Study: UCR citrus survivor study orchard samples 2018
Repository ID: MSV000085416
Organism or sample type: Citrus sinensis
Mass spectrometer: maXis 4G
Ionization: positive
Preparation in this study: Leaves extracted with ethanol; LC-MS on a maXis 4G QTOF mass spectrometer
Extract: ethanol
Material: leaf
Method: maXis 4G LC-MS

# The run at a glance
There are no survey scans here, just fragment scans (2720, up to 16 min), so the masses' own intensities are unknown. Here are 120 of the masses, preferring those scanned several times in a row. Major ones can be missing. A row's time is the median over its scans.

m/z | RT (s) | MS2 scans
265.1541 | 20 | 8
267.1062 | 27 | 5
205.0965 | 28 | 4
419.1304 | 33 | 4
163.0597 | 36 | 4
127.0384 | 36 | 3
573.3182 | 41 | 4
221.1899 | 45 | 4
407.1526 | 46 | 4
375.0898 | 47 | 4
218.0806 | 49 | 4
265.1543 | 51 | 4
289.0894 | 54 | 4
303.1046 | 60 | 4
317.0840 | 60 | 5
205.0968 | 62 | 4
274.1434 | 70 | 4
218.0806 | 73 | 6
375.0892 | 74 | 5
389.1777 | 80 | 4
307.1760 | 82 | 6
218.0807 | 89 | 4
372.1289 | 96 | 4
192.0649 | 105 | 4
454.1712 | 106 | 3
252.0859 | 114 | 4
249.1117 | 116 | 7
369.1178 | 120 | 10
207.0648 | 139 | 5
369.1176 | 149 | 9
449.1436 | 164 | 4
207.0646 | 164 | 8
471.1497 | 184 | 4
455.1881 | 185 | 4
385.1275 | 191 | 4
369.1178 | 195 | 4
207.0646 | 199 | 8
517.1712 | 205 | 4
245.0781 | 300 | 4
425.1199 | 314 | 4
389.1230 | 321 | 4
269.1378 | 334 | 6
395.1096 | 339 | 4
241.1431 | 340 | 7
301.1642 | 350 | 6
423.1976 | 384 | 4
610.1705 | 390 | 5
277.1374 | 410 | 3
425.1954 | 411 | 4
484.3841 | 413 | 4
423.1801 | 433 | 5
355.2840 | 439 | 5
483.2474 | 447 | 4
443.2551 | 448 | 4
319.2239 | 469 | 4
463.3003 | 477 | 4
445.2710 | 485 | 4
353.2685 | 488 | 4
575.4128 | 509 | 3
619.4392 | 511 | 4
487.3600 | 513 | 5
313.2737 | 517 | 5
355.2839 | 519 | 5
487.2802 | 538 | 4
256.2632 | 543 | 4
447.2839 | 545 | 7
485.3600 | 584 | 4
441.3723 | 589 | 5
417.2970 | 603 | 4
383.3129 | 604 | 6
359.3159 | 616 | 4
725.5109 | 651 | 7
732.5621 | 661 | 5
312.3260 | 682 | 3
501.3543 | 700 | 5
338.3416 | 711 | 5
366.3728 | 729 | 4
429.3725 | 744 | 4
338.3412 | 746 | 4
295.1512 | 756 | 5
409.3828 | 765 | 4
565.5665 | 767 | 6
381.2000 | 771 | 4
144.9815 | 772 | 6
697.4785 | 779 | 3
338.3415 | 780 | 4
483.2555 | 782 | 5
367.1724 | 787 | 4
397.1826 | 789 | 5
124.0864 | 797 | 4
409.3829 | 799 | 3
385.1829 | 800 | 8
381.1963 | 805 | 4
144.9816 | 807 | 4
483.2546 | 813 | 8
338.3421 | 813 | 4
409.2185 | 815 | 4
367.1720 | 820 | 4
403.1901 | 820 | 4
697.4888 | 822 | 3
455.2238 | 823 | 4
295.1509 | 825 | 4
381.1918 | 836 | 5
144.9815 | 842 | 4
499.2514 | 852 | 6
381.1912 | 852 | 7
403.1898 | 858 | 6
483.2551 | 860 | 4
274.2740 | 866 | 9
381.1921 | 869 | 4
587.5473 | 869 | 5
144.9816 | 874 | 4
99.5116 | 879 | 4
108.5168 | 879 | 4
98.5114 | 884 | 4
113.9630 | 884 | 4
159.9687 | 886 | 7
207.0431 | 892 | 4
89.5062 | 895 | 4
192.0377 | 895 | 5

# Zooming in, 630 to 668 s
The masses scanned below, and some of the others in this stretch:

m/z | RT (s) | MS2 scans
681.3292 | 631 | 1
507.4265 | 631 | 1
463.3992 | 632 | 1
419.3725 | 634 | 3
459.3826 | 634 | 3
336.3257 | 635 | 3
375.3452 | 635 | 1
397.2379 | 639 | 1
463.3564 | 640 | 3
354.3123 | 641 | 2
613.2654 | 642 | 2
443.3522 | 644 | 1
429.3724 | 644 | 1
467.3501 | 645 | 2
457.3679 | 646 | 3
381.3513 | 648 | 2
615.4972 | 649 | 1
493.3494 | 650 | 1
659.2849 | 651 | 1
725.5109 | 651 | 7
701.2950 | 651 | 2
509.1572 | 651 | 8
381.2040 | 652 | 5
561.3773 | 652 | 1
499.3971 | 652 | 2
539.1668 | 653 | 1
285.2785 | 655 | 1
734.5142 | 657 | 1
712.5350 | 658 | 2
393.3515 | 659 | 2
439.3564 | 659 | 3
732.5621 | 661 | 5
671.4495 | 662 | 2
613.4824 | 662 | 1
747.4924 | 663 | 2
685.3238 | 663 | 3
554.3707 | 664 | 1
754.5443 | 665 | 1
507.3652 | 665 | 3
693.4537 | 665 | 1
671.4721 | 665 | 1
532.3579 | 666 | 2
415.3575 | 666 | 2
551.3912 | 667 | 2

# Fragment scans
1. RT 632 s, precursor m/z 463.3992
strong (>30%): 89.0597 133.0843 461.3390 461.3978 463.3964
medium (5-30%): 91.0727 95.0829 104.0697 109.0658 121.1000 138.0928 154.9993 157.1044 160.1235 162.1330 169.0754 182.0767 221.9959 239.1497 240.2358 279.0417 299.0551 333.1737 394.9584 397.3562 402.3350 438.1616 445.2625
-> Best ion formula, uncertain: C26H55O6+. A better scan would help confirm this. Some main peaks are unassigned, so the spectrum may be mixed.

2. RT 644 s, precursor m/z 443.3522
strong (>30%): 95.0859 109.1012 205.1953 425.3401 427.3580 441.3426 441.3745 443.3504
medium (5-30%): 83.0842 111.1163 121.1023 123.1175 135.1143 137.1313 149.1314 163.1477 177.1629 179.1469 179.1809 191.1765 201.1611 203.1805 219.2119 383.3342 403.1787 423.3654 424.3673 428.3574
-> The ion is C29H47O3+.

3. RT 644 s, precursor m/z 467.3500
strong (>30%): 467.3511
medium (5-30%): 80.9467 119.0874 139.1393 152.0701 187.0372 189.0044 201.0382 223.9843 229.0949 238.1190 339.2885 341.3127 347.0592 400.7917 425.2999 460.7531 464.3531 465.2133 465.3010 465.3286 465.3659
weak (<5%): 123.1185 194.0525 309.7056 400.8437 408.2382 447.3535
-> Neutral losses: C3H6 to 425.2999.

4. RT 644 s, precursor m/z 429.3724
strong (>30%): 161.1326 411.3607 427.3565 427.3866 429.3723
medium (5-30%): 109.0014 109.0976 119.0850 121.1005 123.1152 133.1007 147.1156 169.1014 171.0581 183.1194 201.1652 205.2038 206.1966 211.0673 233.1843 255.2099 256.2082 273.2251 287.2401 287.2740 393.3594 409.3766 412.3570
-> The ion is C29H49O2+.

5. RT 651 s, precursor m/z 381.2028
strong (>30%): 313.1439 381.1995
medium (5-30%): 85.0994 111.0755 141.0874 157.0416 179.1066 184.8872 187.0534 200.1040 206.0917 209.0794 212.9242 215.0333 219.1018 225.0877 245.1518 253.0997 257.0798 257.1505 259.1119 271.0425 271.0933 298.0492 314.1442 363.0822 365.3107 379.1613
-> Best ion formula, uncertain: C22H30NaO4+. A better scan would help confirm this.

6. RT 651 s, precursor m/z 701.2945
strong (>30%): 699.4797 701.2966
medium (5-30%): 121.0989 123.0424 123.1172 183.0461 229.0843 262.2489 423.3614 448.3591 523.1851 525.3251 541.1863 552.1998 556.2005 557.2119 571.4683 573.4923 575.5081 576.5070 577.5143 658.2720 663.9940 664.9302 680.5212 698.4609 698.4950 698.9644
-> Fragments with one fitting formula: 123.1172 C9H15+.

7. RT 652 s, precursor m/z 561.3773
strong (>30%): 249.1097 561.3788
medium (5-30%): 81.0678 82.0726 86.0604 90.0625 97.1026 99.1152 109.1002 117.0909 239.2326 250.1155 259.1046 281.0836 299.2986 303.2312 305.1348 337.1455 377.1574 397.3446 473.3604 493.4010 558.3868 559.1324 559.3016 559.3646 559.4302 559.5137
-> Best ion formula, uncertain: C33H53O7+.

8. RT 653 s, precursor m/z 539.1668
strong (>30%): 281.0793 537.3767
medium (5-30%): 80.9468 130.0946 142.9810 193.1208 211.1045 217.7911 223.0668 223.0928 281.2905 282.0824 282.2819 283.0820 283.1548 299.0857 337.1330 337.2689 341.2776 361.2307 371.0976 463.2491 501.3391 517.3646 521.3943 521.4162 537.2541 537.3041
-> The ion is C30H28NaO8+.

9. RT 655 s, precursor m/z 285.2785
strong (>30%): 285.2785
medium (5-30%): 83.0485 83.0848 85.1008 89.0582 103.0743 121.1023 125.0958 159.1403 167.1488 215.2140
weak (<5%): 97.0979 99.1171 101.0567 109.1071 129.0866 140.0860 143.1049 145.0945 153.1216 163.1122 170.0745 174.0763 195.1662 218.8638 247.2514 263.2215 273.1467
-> The ion is C18H37O2+.

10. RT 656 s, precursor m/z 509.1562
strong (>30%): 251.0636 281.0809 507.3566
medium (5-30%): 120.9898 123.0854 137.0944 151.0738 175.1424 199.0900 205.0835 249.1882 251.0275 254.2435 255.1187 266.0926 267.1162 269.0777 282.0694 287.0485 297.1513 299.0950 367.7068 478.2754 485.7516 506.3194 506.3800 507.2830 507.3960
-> Unassigned.

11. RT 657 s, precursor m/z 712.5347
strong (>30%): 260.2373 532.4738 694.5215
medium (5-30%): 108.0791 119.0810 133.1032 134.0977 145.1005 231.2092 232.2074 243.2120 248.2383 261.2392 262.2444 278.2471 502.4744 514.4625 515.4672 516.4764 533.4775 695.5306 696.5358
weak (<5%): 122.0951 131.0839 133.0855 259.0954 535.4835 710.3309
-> A weak lead: HexCer 34:3;O3, C40H73NO9, [M+H]+.
Peak assignments:
  131.0839: C10H11+
  145.1005: C11H13+
  231.2092: C17H27+
  259.0954: C15H15O4+
  260.2373: C18H30N+
  278.2471: C18H32NO+
  514.4625: C34H60NO2+
  516.4764: C34H62NO2+
  532.4738: C34H62NO3+
  694.5215: C40H72NO8+
  695.5306: C40H73NO8+•

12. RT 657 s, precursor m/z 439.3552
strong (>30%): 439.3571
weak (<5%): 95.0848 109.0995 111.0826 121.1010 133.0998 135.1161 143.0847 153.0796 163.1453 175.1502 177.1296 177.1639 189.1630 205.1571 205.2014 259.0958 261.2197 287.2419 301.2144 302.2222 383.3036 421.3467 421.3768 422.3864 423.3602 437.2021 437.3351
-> The ion is C30H47O2+.

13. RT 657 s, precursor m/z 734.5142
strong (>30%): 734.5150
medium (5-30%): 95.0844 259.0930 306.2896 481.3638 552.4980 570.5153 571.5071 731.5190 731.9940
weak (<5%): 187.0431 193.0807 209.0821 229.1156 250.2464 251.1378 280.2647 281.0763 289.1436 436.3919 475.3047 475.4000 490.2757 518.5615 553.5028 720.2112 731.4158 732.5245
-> Appears at about the same time as scan 11, and together they fit one molecule, C40H73NO9, as [M+H]+ there and [M+Na]+ here. A weak lead: HexCer 34:3;O3, C40H73NO9, [M+Na]+. Another ion of the same compound would help confirm this.
Peak assignments:
  95.0844: C7H11+
  187.0431: C4H11O8+
  209.0821: C14H11NO+•
  259.0930: C13H16NaO4+
  289.1436: C17H21O4+
  436.3919: C29H51NNa+
  481.3638: C30H50NaO3+
  490.2757: C25H41NNaO7+
  518.5615: C36H72N+
  552.4980: C34H66NO4+
  570.5153: C36H69NNaO2+
  734.5150: C40H73NNaO9+ (precursor)

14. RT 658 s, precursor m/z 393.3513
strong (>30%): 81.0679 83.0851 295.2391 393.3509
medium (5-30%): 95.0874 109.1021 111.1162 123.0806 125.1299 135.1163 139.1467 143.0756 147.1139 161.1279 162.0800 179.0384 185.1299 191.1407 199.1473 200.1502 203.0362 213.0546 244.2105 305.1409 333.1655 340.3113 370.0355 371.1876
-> Best ion formula, uncertain: C29H45+.
Peak assignments:
  83.0851: C6H11+
  111.1162: C8H15+
  135.1163: C10H15+
  139.1467: C10H19+
  199.1473: C15H19+
  295.2391: C22H31+
  340.3113: C25H40+•
  393.3509: C29H45+ (precursor)

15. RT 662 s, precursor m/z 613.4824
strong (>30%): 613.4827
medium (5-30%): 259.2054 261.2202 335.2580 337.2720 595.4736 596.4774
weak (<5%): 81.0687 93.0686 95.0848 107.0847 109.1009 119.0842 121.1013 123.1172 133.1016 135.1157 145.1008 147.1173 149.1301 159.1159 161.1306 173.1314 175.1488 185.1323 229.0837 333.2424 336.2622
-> The ion is C39H65O5+.
Peak assignments:
  81.0687: C6H9+
  93.0686: C7H9+
  95.0848: C7H11+
  107.0847: C8H11+
  109.1009: C8H13+
  119.0842: C9H11+
  121.1013: C9H13+
  123.1172: C9H15+
  133.1016: C10H13+
  135.1157: C10H15+
  145.1008: C11H13+
  147.1173: C11H15+
  159.1159: C12H15+
  161.1306: C12H17+
  173.1314: C13H17+
  185.1323: C14H17+
  229.0837: C14H13O3+
  259.2054: C18H27O+
  261.2202: C18H29O+
  333.2424: C21H33O3+
  335.2580: C21H35O3+
  337.2720: C21H37O3+
  595.4736: C39H63O4+
  596.4774: C39H64O4+•
  613.4827: C39H65O5+ (precursor)

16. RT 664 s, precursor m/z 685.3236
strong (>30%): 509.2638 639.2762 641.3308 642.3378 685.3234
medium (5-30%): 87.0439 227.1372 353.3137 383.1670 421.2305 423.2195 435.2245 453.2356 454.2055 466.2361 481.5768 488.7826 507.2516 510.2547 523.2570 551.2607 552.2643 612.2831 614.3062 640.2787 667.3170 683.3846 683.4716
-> Best ion formula, uncertain: C37H49O12+. Another ion of the same compound would help confirm this.

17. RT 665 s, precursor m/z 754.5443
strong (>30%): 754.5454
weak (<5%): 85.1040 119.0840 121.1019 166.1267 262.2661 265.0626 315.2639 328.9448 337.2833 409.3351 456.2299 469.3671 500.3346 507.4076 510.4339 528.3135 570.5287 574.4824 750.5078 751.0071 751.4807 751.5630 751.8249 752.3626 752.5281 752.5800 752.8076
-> Best ion formula, uncertain: C40H77NNaO10+. A better scan would help confirm this.

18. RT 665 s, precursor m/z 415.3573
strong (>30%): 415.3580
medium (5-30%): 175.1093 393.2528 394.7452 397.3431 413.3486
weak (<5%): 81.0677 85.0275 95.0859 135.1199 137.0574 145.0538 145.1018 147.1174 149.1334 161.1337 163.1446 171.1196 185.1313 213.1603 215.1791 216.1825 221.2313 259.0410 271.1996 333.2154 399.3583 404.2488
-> Best ion formula, uncertain: C28H47O2+.

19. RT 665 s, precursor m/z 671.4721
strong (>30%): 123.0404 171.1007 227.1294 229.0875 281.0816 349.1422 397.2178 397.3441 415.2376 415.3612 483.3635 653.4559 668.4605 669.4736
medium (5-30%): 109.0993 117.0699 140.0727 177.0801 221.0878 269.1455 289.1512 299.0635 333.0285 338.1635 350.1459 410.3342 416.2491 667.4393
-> Fragments with one fitting formula: 117.0699 C9H9+. Tentative formulas, best first: C34H69N2NaO7P+ 0.09.

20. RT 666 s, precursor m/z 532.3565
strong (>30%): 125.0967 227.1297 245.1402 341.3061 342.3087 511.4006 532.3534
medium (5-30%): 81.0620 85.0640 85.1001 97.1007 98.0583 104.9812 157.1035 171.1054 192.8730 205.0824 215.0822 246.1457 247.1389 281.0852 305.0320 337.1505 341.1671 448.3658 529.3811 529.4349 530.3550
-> Fragments with one fitting formula: 97.1007 C7H13+, 85.1001 C6H13+.

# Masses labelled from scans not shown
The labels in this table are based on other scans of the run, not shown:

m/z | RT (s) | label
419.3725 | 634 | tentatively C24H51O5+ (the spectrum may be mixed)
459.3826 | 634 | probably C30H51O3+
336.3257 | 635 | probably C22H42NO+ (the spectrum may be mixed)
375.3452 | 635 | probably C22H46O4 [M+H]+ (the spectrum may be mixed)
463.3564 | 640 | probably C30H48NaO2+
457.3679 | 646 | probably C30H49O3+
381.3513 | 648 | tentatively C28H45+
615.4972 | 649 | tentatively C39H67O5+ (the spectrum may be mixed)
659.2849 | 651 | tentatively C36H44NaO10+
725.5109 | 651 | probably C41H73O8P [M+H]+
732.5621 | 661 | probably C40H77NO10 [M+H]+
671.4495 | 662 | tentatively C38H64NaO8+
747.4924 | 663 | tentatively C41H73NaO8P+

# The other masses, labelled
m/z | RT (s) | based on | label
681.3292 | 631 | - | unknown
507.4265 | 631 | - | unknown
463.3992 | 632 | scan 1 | tentatively C26H55O6+ (the spectrum may be mixed)
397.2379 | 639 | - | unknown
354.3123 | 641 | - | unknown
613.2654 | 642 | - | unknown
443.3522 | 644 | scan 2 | probably C29H47O3+
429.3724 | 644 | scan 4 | probably C29H49O2+
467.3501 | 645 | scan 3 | unknown
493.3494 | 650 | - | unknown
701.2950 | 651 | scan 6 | unknown
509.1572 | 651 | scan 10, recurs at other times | unknown (perhaps background, or a peak's tail)
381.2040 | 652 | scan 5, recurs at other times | tentatively C22H30NaO4+ (perhaps background, or a peak's tail)
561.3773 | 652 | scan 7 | tentatively C33H53O7+
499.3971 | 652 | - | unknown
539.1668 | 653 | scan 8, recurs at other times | probably C30H28NaO8+ (perhaps background, or a peak's tail)
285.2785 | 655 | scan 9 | probably C18H37O2+
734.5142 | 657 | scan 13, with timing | probably [M+Na]+ of the molecule that gives 712.5350 (tentatively HexCer 34:3;O3)
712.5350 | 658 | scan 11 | tentatively HexCer 34:3;O3, C40H73NO9 [M+H]+
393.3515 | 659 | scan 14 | tentatively C29H45+
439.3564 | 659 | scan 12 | probably C30H47O2+
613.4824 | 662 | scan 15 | C39H65O5+
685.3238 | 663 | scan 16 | tentatively C37H49O12+
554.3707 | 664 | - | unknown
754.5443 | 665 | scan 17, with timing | probably [M+Na]+ of the molecule that gives 732.5621 (C40H77NO10)
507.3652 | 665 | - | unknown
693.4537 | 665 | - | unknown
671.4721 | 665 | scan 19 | unknown
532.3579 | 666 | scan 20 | unknown
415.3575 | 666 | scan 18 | tentatively C28H47O2+
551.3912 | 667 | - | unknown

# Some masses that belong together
- At 658 s, 2 masses probably come from one molecule, tentatively HexCer 34:3;O3 (C40H73NO9): 712.5350 [M+H]+ and 734.5142 [M+Na]+.
- At 661 s, 2 masses probably come from one molecule, C40H77NO10: 732.5621 [M+H]+ and 754.5443 [M+Na]+.